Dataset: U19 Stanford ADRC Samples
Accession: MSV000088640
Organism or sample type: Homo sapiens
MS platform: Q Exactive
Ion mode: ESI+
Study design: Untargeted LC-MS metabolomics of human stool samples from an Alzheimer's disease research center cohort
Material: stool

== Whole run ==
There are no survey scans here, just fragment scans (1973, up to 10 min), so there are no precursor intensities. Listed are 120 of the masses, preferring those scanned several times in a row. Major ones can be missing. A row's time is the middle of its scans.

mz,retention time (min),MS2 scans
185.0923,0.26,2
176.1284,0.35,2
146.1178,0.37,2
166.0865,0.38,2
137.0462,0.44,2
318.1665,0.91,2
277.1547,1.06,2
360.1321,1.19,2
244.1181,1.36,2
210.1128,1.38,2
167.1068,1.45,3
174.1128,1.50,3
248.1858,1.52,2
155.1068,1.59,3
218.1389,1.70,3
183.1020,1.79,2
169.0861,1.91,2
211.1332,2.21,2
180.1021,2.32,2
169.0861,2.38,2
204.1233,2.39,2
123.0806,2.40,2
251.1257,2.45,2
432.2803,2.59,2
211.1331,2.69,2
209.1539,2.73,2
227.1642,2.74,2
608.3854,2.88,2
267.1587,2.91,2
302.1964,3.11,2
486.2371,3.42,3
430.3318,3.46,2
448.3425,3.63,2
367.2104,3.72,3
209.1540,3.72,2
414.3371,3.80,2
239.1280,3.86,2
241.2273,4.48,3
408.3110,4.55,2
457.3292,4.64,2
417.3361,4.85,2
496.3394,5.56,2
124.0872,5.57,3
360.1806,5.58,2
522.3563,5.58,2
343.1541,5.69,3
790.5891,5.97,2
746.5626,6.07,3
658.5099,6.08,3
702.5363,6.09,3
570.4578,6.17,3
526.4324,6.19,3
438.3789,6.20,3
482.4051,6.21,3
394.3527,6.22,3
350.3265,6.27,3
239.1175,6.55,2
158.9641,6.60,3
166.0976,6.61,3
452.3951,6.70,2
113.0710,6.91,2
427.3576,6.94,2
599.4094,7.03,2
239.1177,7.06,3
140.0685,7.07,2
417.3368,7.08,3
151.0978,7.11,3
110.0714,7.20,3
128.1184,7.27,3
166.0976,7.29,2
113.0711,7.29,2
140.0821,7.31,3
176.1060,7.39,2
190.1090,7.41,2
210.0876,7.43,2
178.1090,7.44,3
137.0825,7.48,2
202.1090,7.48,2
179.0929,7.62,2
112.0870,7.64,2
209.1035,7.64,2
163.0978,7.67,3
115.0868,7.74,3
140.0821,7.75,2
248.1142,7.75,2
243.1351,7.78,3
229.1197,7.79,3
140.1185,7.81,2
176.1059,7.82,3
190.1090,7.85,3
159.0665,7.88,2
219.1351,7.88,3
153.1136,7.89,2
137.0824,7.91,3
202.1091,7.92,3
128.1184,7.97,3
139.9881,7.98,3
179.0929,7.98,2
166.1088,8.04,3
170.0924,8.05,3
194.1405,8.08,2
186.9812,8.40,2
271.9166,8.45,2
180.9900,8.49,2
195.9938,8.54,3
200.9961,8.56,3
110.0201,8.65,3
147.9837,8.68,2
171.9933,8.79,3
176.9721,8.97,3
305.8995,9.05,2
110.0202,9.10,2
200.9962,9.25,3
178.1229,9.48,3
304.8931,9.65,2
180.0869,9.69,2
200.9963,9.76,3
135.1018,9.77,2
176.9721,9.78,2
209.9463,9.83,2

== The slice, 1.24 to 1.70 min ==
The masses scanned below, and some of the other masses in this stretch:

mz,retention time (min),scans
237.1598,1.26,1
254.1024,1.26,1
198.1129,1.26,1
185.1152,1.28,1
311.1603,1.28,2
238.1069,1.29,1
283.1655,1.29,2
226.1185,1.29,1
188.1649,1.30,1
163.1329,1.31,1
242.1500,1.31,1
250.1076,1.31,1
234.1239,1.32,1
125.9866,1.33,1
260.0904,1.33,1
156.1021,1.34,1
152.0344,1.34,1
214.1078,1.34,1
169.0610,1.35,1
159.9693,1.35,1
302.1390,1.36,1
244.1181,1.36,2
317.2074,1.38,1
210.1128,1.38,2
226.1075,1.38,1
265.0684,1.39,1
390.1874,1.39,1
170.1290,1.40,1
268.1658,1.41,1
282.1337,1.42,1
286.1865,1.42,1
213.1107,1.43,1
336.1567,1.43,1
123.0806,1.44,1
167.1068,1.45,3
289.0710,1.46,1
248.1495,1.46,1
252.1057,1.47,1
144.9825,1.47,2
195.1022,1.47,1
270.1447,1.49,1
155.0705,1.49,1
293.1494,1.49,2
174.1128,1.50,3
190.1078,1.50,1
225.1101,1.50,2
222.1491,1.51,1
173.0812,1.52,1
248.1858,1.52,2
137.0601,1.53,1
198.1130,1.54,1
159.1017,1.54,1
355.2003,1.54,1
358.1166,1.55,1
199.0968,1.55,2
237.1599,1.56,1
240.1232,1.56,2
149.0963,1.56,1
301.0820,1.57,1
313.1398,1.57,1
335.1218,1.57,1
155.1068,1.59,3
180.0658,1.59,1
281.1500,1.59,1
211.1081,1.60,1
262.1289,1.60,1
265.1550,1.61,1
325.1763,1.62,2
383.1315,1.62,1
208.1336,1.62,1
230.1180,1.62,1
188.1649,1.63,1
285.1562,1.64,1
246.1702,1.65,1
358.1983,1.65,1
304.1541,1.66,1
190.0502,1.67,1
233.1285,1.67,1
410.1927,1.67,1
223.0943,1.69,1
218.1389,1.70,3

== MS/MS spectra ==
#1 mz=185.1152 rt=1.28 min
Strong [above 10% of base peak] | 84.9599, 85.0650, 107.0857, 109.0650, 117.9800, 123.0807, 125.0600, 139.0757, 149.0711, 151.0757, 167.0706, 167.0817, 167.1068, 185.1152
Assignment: By mass alone: 125.0600 C7H9O2+, 109.0650 C7H9O+. No formula scored well. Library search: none.

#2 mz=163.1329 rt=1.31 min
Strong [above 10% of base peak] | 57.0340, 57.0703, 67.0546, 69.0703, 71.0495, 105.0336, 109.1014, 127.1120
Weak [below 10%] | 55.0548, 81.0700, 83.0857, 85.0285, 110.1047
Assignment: Ion C8H19O3+, likely [M+H]+ of C8H18O3; structure open. (p = 0.97).
Peak formulas, by exact mass: 55.0548 C4H7+; 57.0340 C3H5O+; 57.0703 C4H9+; 67.0546 C5H7+; 69.0703 C5H9+; 71.0495 C4H7O+; 81.0700 C6H9+; 83.0857 C6H11+; 109.1014 C8H13+ (loss of 3 H2O); 127.1120 C8H15O+ (loss of 2 H2O)

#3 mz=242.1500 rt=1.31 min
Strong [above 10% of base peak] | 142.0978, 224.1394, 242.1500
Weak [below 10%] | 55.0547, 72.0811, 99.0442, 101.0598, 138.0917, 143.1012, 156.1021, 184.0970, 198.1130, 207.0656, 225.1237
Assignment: Composition C11H20N3O3+; not identified further. (p = 0.94).
Peak formulas, by exact mass: 55.0547 C4H7+; 72.0811 C4H10N+; 99.0442 C5H7O2+; 101.0598 C5H9O2+; 138.0917 C8H12NO+; 142.0978 C6H12N3O+; 156.1021 C8H14NO2+ (loss of C3H6N2O); 184.0970 C9H14NO3+ (loss of C2H6N2); 198.1130 C10H16NO3+ (loss of CH4N2); 224.1394 C11H18N3O2+ (loss of H2O); 225.1237 C11H17N2O3+ (loss of NH3); 242.1500 precursor

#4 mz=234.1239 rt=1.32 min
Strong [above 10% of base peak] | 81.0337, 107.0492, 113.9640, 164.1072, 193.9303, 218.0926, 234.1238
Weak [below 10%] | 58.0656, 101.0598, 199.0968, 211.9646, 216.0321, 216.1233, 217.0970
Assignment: Ion C12H16N3O2+, likely [M+H]+ of C12H15N3O2; structure open. (p = 0.82).
Peak formulas, by exact mass: 58.0656 C3H8N+; 81.0337 C5H5O+; 101.0598 C5H9O2+; 107.0492 C7H7O+; 164.1072 C10H14NO+ (loss of C2H2N2O); 217.0970 C12H13N2O2+ (loss of NH3); 218.0926 C11H12N3O2+ (loss of CH4); 234.1238 precursor

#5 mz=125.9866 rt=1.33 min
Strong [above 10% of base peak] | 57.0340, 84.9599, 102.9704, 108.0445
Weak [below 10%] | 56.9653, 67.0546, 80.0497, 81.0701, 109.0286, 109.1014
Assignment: Reads as calcium adduct ion (CaC3H4NO2+). (p = 0.65)

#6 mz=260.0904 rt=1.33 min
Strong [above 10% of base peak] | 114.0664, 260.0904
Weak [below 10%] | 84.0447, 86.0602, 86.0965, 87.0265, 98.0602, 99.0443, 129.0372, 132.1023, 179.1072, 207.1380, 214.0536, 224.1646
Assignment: By mass alone: 132.1023 C6H14NO2+, 114.0664 C4H8N3O+, 99.0443 C5H7O2+, 98.0602 C5H8NO+, 86.0965 C5H12N+, 86.0602 C4H8NO+, 84.0447 C4H6NO+. No formula scored well. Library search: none.

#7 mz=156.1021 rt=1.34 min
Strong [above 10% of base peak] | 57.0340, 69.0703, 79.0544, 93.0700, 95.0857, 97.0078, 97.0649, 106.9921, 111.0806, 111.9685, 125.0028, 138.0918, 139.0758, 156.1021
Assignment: Ion C8H14NO2+, likely [M+H]+ of C8H13NO2; structure open. (p = 0.76).
Peak formulas, by exact mass: 57.0340 C3H5O+ (loss of C5H9NO); 69.0703 C5H9+ (loss of C3H5NO2); 79.0544 C6H7+ (loss of C2H7NO2); 93.0700 C7H9+ (loss of CH5NO2); 95.0857 C7H11+ (loss of CH3NO2); 97.0649 C6H9O+ (loss of C2H5NO); 111.0806 C7H11O+ (loss of CH3NO); 138.0918 C8H12NO+ (loss of H2O); 139.0758 C8H11O2+ (loss of NH3); 156.1021 precursor

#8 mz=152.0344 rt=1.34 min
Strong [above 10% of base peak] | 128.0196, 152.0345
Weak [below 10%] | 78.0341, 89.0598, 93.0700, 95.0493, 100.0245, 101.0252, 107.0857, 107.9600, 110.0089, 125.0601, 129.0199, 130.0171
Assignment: Losses from the precursor: C2H2O3 to 78.0341. By mass alone: 89.0598 C4H9O2+, 78.0341 C5H4N+. No formula scored well. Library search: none.

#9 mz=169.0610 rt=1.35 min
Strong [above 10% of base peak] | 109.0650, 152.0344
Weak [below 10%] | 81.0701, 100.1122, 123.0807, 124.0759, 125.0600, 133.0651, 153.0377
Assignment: Ion C7H9N2O3+, likely [M+H]+ of C7H8N2O3; structure open. (p = 0.71).
Peak formulas, by exact mass: 81.0701 C6H9+ (loss of CN2O3); 152.0344 C7H6NO3+ (loss of NH3)

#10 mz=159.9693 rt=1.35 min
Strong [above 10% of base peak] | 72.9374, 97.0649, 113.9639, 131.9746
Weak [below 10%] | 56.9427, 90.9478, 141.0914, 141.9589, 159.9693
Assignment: Reads as inorganic or metal-containing ion. (p = 0.80)

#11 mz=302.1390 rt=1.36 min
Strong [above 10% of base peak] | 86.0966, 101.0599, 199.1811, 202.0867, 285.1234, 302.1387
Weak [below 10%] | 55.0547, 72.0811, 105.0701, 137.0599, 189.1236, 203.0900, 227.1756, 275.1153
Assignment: Ion formula probably C17H20NO4+. A better scan would help confirm this. (p = 0.82).
Peak formulas, by exact mass: 55.0547 C4H7+; 72.0811 C4H10N+; 86.0966 C5H12N+; 101.0599 C5H9O2+; 105.0701 C8H9+; 137.0599 C8H9O2+; 202.0867 C12H12NO2+; 302.1387 precursor

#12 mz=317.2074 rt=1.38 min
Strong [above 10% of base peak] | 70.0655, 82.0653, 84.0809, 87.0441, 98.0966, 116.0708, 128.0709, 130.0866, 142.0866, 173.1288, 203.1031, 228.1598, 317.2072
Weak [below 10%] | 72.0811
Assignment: Ion C15H29N2O5+, likely [M+H]+ of C15H28N2O5; structure open. (p = 0.87).
Peak formulas, by exact mass: 70.0655 C4H8N+; 72.0811 C4H10N+; 82.0653 C5H8N+; 84.0809 C5H10N+; 87.0441 C4H7O2+; 98.0966 C6H12N+; 116.0708 C5H10NO2+; 128.0709 C6H10NO2+; 130.0866 C6H12NO2+; 142.0866 C7H12NO2+; 173.1288 C8H17N2O2+; 203.1031 C8H15N2O4+; 228.1598 C12H22NO3+ (loss of C3H7NO2); 317.2072 precursor

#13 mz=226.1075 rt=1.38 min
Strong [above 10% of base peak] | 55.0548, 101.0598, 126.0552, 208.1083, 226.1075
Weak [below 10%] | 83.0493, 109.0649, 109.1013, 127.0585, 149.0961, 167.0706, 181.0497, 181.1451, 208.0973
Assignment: Ion C11H16NO4+, likely [M+H]+ of C11H15NO4; structure open. (p = 0.84).
Candidates for C11H15NO4 [M+H]+, with the chance of each: 5-(3-hydroxy-2-methyl-4-oxo-1-pyridinyl)pentanoic acid, Cc1c(O)c(=O)ccn1CCCCC(=O)O, p=17%; something else, p=83%
Peak formulas, by exact mass: 55.0548 C4H7+; 83.0493 C5H7O+; 101.0598 C5H9O2+; 109.0649 C7H9O+; 109.1013 C8H13+; 126.0552 C6H8NO2+; 149.0961 C10H13O+ (loss of CH3NO3); 167.0706 C9H11O3+ (loss of C2H5NO); 181.0497 C9H9O4+ (loss of C2H7N); 208.0973 C11H14NO3+ (loss of H2O); 226.1075 precursor

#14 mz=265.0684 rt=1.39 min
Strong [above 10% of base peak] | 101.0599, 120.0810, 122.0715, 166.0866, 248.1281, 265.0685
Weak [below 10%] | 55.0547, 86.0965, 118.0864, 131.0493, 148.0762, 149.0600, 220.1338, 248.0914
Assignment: By mass alone: 122.0715 C6H8N3+, 118.0864 C5H12NO2+, 101.0599 C5H9O2+, 86.0965 C5H12N+, 55.0547 C4H7+. No formula scored well. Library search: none.

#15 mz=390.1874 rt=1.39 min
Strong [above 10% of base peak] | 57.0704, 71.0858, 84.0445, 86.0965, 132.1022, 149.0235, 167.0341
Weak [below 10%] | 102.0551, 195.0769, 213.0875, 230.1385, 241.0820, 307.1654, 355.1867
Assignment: [M+H]+ of C16H27N3O8; a weak lead is Glu-Glu-Ile, CCC(C)C(NC(=O)C(CCC(=O)O)NC(=O)C(N)CCC(=O)O)C(=O)O or something close to it. (p = 0.51). Class: Polypeptides.
Peak formulas, by exact mass: 57.0704 C4H9+; 71.0858 C5H11+; 84.0445 C4H6NO+; 86.0965 C5H12N+; 102.0551 C4H8NO2+; 132.1022 C6H14NO2+; 149.0235 C8H5O3+; 167.0341 C8H7O4+; 195.0769 C9H11N2O3+; 213.0875 C9H13N2O4+; 230.1385 C11H20NO4+; 241.0820 C10H13N2O5+

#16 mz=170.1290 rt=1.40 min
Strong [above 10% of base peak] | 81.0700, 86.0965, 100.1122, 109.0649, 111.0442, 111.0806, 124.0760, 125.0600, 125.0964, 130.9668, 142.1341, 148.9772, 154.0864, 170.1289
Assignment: Ion formula probably C8H16N3O+. The call may need more than this one scan.

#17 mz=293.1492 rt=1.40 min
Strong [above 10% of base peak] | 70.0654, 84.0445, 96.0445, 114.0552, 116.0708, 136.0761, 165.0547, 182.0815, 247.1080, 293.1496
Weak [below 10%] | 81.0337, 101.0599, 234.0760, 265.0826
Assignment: Ion formula probably C15H21N2O4+. A better scan would help confirm this. (p = 0.79).
Peak formulas, by exact mass: 70.0654 C4H8N+; 81.0337 C5H5O+; 84.0445 C4H6NO+; 96.0445 C5H6NO+; 101.0599 C5H9O2+; 114.0552 C5H8NO2+; 116.0708 C5H10NO2+; 136.0761 C8H10NO+; 165.0547 C9H9O3+; 182.0815 C9H12NO3+; 234.0760 C12H12NO4+ (loss of C3H9N); 247.1080 C13H15N2O3+ (loss of C2H6O); 293.1496 precursor

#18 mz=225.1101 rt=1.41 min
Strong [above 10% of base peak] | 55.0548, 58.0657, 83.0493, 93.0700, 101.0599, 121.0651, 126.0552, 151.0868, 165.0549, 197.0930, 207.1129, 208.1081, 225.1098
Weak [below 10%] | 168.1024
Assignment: Ion C10H18NaO4+, likely [M+Na]+ of C10H18O4; structure open.

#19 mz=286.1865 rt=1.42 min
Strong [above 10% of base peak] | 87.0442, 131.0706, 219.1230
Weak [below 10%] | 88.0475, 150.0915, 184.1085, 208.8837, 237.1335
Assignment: Ion formula probably C11H28NO7+. (p = 0.71).
Candidates for C11H24O7 [M+NH4]+, with the chance of each: COC(O)COCCOCCOCCOCCO, p=15%; something else, p=85%
Peak formulas, by exact mass: 87.0442 C4H7O2+; 131.0706 C6H11O3+; 150.0915 C9H12NO+; 219.1230 C10H19O5+; 237.1335 C10H21O6+

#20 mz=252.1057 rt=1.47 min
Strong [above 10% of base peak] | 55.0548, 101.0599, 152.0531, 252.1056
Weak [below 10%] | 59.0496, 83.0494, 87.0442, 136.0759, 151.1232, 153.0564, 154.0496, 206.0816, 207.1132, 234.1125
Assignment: Ion formula probably C13H18NO2S+. (p = 0.68).
Peak formulas, by exact mass: 55.0548 C4H7+; 59.0496 C3H7O+; 83.0494 C5H7O+; 87.0442 C4H7O2+; 101.0599 C5H9O2+; 136.0759 C8H10NO+; 152.0531 C8H10NS+; 252.1056 precursor

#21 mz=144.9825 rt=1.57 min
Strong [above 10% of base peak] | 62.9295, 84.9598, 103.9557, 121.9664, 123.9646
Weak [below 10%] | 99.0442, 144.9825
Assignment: Reads as inorganic or metal-containing ion. A better scan would help confirm this. (p = 0.78)

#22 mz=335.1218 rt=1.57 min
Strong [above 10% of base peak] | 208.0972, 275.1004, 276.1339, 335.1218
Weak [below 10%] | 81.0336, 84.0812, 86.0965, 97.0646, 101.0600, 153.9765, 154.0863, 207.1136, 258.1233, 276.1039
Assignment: Ion C14H20N2NaO6+, likely [M+Na]+ of C14H20N2O6; structure open. Another ion of the same compound would help confirm this. (p = 0.79).
Peak formulas, by exact mass: 81.0336 C5H5O+; 84.0812 C5H10N+; 86.0965 C5H12N+; 97.0646 C6H9O+; 101.0600 C5H9O2+; 154.0863 C8H12NO2+; 207.1136 C11H15N2O2+; 208.0972 C11H14NO3+; 275.1004 C12H16N2NaO4+ (loss of C2H4O2); 335.1218 precursor

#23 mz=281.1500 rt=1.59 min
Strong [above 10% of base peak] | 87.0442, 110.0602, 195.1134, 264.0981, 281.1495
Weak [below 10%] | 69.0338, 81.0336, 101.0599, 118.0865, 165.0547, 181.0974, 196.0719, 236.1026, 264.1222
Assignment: Ion formula probably C14H21N2O4+. A better scan would help confirm this. (p = 0.80).
Peak formulas, by exact mass: 69.0338 C4H5O+; 81.0336 C5H5O+; 87.0442 C4H7O2+; 101.0599 C5H9O2+; 110.0602 C6H8NO+; 118.0865 C5H12NO2+; 165.0547 C9H9O3+; 181.0974 C9H13N2O2+; 195.1134 C10H15N2O2+ (loss of C4H6O2); 264.1222 C14H18NO4+ (loss of NH3); 281.1495 precursor

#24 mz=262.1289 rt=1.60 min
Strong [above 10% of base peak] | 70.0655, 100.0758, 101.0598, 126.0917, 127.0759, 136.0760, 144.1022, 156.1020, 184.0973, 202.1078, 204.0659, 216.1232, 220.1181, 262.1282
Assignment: Ion C11H20NO6+, likely [M+H]+ of C11H19NO6; structure open. (p = 0.95). Class: Carboxylic acids and derivatives.
Peak formulas, by exact mass: 70.0655 C4H8N+; 100.0758 C5H10NO+; 101.0598 C5H9O2+; 126.0917 C7H12NO+; 127.0759 C7H11O2+; 136.0760 C8H10NO+; 144.1022 C7H14NO2+; 156.1020 C8H14NO2+; 184.0973 C9H14NO3+ (loss of C2H6O3); 202.1078 C9H16NO4+ (loss of C2H4O2); 216.1232 C10H18NO4+ (loss of CH2O2); 220.1181 C9H18NO5+ (loss of C2H2O); 262.1282 precursor

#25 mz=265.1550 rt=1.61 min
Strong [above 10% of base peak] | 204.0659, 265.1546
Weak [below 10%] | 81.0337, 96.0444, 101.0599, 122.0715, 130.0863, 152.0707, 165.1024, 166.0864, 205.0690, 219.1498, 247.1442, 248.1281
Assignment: Ion formula probably C14H21N2O3+. (p = 0.59).
Peak formulas, by exact mass: 81.0337 C5H5O+; 96.0444 C5H6NO+; 101.0599 C5H9O2+; 130.0863 C6H12NO2+; 152.0707 C8H10NO2+; 165.1024 C9H13N2O+; 166.0864 C9H12NO2+ (loss of C5H9NO); 219.1498 C13H19N2O+ (loss of CH2O2); 247.1442 C14H19N2O2+ (loss of H2O); 248.1281 C14H18NO3+ (loss of NH3); 265.1546 precursor

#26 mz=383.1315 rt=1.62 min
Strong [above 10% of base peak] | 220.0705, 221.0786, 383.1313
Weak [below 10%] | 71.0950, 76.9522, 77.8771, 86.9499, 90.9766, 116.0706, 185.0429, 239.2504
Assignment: Ion C16H24NaO9+, likely [M+Na]+ of C16H24O9; structure open.

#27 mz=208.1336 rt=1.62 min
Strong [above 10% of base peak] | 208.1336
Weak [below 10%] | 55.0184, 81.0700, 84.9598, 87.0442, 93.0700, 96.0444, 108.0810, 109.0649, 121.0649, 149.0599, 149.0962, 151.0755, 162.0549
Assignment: Ion formula probably C12H18NO2+. (p = 0.84).
Peak formulas, by exact mass: 55.0184 C3H3O+; 81.0700 C6H9+; 87.0442 C4H7O2+; 93.0700 C7H9+; 96.0444 C5H6NO+; 108.0810 C7H10N+; 109.0649 C7H9O+ (loss of C5H9NO); 121.0649 C8H9O+ (loss of C4H9NO); 149.0599 C9H9O2+ (loss of C3H9N); 149.0962 C10H13O+ (loss of C2H5NO); 151.0755 C9H11O2+ (loss of C3H7N); 208.1336 precursor

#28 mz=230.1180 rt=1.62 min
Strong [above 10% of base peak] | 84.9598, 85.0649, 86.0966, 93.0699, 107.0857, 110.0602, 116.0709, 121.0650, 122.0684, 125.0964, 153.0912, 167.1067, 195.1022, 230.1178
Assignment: Ion C14H16NO2+, likely [M+H]+ of C14H15NO2; structure open. (p = 0.76).
Candidates for C14H15NO2 [M+H]+, with the chance of each: Oc1ccc(CCNc2ccc(O)cc2)cc1 (in silico), p=12%; something else, p=88%
Peak formulas, by exact mass: 85.0649 C5H9O+; 93.0699 C7H9+; 107.0857 C8H11+; 110.0602 C6H8NO+; 116.0709 C5H10NO2+; 121.0650 C8H9O+; 125.0964 C8H13O+; 153.0912 C9H13O2+ (loss of C5H3N); 230.1178 precursor

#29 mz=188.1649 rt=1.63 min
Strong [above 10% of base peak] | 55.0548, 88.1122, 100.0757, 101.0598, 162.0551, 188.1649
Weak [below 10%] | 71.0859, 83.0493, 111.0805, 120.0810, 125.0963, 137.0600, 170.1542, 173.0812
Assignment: Ion C10H22NO2+, likely [M+H]+ of C10H21NO2; structure open. (p = 0.97).
Candidates for C10H21NO2 [M+H]+, with the chance of each: 5-(3-methylbutylamino)pentanoic acid, CC(C)CCNCCCCC(=O)O, p=6%; 5-(pentylamino)pentanoic acid, CCCCCNCCCCC(=O)O, p=4%; something else, p=90%
Peak formulas, by exact mass: 55.0548 C4H7+; 71.0859 C5H11+; 83.0493 C5H7O+; 88.1122 C5H14N+; 100.0757 C5H10NO+ (loss of C5H12O); 101.0598 C5H9O2+ (loss of C5H13N); 111.0805 C7H11O+; 125.0963 C8H13O+; 170.1542 C10H20NO+ (loss of H2O); 188.1649 precursor

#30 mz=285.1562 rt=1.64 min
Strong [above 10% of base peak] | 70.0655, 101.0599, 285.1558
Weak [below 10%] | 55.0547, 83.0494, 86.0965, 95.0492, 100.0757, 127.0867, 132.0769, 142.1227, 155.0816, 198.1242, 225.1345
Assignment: Ion C12H21N4O4+, likely [M+H]+ of C12H20N4O4; structure open. (p = 0.83).
Peak formulas, by exact mass: 55.0547 C4H7+; 70.0655 C4H8N+; 83.0494 C5H7O+; 86.0965 C5H12N+; 95.0492 C6H7O+; 100.0757 C5H10NO+; 101.0599 C5H9O2+; 127.0867 C6H11N2O+; 132.0769 C4H10N3O2+; 142.1227 C8H16NO+; 155.0816 C7H11N2O2+; 198.1242 C9H16N3O2+ (loss of C3H5NO2); 225.1345 C10H17N4O2+ (loss of C2H4O2); 285.1558 precursor

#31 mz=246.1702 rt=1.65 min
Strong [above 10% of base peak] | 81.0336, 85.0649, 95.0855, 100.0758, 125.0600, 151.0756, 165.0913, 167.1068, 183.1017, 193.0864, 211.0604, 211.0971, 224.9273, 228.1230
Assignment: Ion formula probably C12H24NO4+. (p = 0.82).
Peak formulas, by exact mass: 81.0336 C5H5O+; 85.0649 C5H9O+; 95.0855 C7H11+; 125.0600 C7H9O2+; 151.0756 C9H11O2+; 165.0913 C10H13O2+; 167.1068 C10H15O2+; 183.1017 C10H15O3+

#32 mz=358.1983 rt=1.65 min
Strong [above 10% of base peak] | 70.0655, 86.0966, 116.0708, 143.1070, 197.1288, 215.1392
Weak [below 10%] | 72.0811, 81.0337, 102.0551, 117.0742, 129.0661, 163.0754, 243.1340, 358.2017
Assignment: [M+H]+ of C16H27N3O6; a weak lead is Glu-Ile-Pro, CCC(C)C(NC(=O)C(N)CCC(=O)O)C(=O)N1CCCC1C(=O)O or something close to it. (p = 0.51). Class: Carboxylic acids and derivatives.
Candidates for C16H27N3O6 [M+H]+, with the chance of each: Glu-Ile-Pro, CCC(C)C(NC(=O)C(N)CCC(=O)O)C(=O)N1CCCC1C(=O)O, p=24%; Glu-Leu-Pro, CC(C)CC(NC(=O)C(N)CCC(=O)O)C(=O)N1CCCC1C(=O)O, p=11%; something else, p=65%
Peak formulas, by exact mass: 70.0655 C4H8N+; 72.0811 C4H10N+; 81.0337 C5H5O+; 86.0966 C5H12N+; 102.0551 C4H8NO2+; 116.0708 C5H10NO2+; 129.0661 C5H9N2O2+; 143.1070 C8H15O2+; 163.0754 C10H11O2+; 197.1288 C10H17N2O2+; 215.1392 C10H19N2O3+; 243.1340 C11H19N2O4+; 358.2017 precursor

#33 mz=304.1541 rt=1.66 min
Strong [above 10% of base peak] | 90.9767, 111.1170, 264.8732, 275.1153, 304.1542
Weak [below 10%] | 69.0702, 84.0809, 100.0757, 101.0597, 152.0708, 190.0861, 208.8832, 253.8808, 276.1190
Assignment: Ion formula probably C17H22NO4+. (p = 0.63).
Peak formulas, by exact mass: 69.0702 C5H9+; 84.0809 C5H10N+; 100.0757 C5H10NO+; 101.0597 C5H9O2+; 111.1170 C8H15+; 152.0708 C8H10NO2+; 190.0861 C11H12NO2+; 275.1153 C15H17NO4+•; 304.1542 precursor

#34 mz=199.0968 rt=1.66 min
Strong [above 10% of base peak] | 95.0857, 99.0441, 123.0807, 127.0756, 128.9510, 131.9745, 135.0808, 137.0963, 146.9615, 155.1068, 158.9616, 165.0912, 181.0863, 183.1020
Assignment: Ion C10H15O4+, likely [M+H]+ of C10H14O4; structure open. A better scan would help confirm this. (p = 0.89).
Peak formulas, by exact mass: 95.0857 C7H11+; 99.0441 C5H7O2+; 123.0807 C8H11O+ (loss of C2H4O3); 127.0756 C7H11O2+ (loss of C3H4O2); 135.0808 C9H11O+ (loss of CH2O2 + H2O); 137.0963 C9H13O+ (loss of CH2O3); 155.1068 C9H15O2+ (loss of CO2); 181.0863 C10H13O3+ (loss of H2O)

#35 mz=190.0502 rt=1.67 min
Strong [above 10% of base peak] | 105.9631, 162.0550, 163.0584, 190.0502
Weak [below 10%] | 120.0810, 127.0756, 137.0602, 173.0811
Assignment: [M+H]+ of C10H7NO3; best candidate, uncertain: Kynurenic acid, O=C(O)c1cc(=O)c2ccccc2[nH]1. A better scan would help confirm this. (p = 0.59).
Candidates for C10H7NO3 [M+H]+, with the chance of each: Kynurenic acid, O=C(O)c1cc(=O)c2ccccc2[nH]1, p=59%; 8-hydroxy-2-quinolinecarboxylic acid, O=C(O)c1ccc2cccc(O)c2n1, p=6%; something else, p=35%
Peak formulas, by exact mass: 162.0550 C9H8NO2+ (loss of CO); 190.0502 precursor

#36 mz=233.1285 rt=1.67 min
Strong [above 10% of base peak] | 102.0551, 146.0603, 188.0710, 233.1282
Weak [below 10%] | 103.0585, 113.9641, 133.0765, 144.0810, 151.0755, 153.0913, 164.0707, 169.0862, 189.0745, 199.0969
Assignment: Likely 2-(dimethylamino)-3-(1H-indol-3-yl)propanoic acid, CN(C)C(Cc1c[nH]c2ccccc12)C(=O)O (C13H16N2O2, [M+H]+). (p = 0.76). Class: Indoles and derivatives.
Candidates for C13H16N2O2 [M+H]+, with the chance of each: 2-(dimethylamino)-3-(1H-indol-3-yl)propanoic acid, CN(C)C(Cc1c[nH]c2ccccc12)C(=O)O, p=76%; something else, p=24%
Peak formulas, by exact mass: 102.0551 C4H8NO2+ (piece *C(C(=O)O)N(C)C); 133.0765 C8H9N2+; 144.0810 C10H10N+ (loss of C3H7NO2); 146.0603 C9H8NO+ (loss of C4H9NO); 151.0755 C9H11O2+ (loss of C4H6N2); 153.0913 C9H13O2+ (loss of C4H4N2); 164.0707 C9H10NO2+ (loss of C4H7N); 188.0710 C11H10NO2+ (loss of C2H7N); 233.1282 precursor

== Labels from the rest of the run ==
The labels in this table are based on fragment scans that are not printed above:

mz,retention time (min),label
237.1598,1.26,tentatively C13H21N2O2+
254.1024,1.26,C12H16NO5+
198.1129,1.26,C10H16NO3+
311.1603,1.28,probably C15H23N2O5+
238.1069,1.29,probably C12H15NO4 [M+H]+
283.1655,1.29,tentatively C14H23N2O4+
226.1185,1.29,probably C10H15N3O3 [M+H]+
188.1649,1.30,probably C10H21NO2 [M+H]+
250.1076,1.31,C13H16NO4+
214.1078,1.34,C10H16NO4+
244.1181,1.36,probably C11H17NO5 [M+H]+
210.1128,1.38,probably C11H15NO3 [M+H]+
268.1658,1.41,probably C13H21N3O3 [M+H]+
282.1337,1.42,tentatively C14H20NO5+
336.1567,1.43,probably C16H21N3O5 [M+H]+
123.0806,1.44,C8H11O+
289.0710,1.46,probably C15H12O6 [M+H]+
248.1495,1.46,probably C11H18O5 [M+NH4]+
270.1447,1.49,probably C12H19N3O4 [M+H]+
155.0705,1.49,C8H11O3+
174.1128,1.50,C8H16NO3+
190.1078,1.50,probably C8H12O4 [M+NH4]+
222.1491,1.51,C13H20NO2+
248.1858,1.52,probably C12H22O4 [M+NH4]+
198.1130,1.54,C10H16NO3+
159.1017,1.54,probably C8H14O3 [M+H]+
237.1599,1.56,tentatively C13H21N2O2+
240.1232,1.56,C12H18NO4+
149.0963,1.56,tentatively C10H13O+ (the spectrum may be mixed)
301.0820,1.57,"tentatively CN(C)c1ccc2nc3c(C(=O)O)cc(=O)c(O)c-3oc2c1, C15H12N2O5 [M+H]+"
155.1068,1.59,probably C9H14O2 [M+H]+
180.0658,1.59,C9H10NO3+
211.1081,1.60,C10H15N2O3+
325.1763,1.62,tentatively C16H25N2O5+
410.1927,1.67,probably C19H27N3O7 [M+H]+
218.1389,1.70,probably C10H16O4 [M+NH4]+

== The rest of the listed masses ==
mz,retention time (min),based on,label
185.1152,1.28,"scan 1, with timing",probably [M+Na]+ of the molecule that gives 163.1329 (C8H18O3)
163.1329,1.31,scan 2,probably C8H18O3 [M+H]+
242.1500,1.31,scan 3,C11H20N3O3+
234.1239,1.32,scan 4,probably C12H15N3O2 [M+H]+
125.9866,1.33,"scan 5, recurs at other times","probably a calcium adduct ion (perhaps background, or a peak's tail)"
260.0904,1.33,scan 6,unknown
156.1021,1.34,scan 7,probably C8H13NO2 [M+H]+
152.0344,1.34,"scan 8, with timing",probably [M+H-NH3]+ of the molecule that gives 169.0610 (C7H8N2O3)
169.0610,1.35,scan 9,probably C7H8N2O3 [M+H]+
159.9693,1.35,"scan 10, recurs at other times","probably an inorganic or metal-containing ion (perhaps background, or a peak's tail)"
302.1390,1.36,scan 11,tentatively C17H20NO4+
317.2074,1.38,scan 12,probably C15H28N2O5 [M+H]+
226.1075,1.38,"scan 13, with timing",probably [M+H-H2O]+ of the molecule that gives 244.1181 (C11H17NO5)
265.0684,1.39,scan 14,unknown
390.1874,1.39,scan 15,"tentatively Glu-Glu-Ile or an isomer, C16H27N3O8 [M+H]+"
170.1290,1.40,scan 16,tentatively C8H16N3O+
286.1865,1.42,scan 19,tentatively C11H28NO7+
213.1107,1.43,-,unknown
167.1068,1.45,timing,probably [M+H-2H2O]+ of the molecule that gives 225.1101 (C10H18O4)
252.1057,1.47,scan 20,tentatively C13H18NO2S+
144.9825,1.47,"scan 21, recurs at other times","probably an inorganic or metal-containing ion (perhaps background, or a peak's tail)"
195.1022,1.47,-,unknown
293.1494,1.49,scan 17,tentatively C15H21N2O4+
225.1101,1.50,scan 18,probably C10H18O4 [M+Na]+
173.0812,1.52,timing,probably [M+H]+ of the molecule that gives 190.1078 (C8H12O4)
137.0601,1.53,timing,probably [M+H-2H2O]+ of the molecule that gives 190.1078 (C8H12O4)
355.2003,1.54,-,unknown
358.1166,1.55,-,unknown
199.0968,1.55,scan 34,probably C10H14O4 [M+H]+
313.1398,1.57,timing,probably [M+H]+ of the molecule that gives 335.1218 (C14H20N2O6)
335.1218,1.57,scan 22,probably C14H20N2O6 [M+Na]+
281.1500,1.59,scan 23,tentatively C14H21N2O4+
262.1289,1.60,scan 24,probably C11H19NO6 [M+H]+
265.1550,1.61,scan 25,tentatively C14H21N2O3+
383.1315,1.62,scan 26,probably C16H24O9 [M+Na]+
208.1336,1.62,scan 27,tentatively C12H18NO2+
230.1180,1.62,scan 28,probably C14H15NO2 [M+H]+
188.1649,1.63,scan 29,probably C10H21NO2 [M+H]+
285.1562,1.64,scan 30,probably C12H20N4O4 [M+H]+
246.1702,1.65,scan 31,tentatively C12H24NO4+
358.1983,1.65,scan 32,"tentatively Glu-Ile-Pro or an isomer, C16H27N3O6 [M+H]+"
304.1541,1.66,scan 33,tentatively C17H22NO4+
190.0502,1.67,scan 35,"tentatively Kynurenic acid, C10H7NO3 [M+H]+"
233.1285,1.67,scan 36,"likely 2-(dimethylamino)-3-(1H-indol-3-yl)propanoic acid, C13H16N2O2 [M+H]+"
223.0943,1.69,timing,probably [M+Na]+ of the molecule that gives 218.1389 (C10H16O4)

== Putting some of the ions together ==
- At 1.31 min, 2 masses probably come from one molecule, C8H18O3: 163.1329 [M+H]+ and 185.1152 [M+Na]+.
- At 1.35 min, 2 masses probably come from one molecule, C7H8N2O3: 169.0610 [M+H]+ and 152.0344 [M+H-NH3]+.
- At 1.36 min, 2 masses probably come from one molecule, C11H17NO5: 244.1181 [M+H]+ and 226.1075 [M+H-H2O]+.
- At 1.50 min, 3 masses probably come from one molecule, C8H12O4: 190.1078 [M+NH4]+, 173.0812 [M+H]+ and 137.0601 [M+H-2H2O]+.
- At 1.50 min, 2 masses probably come from one molecule, C10H18O4: 225.1101 [M+Na]+ and 167.1068 [M+H-2H2O]+.
- At 1.57 min, 2 masses probably come from one molecule, C14H20N2O6: 335.1218 [M+Na]+ and 313.1398 [M+H]+.
- At 1.70 min, 2 masses probably come from one molecule, C10H16O4: 218.1389 [M+NH4]+ and 223.0943 [M+Na]+.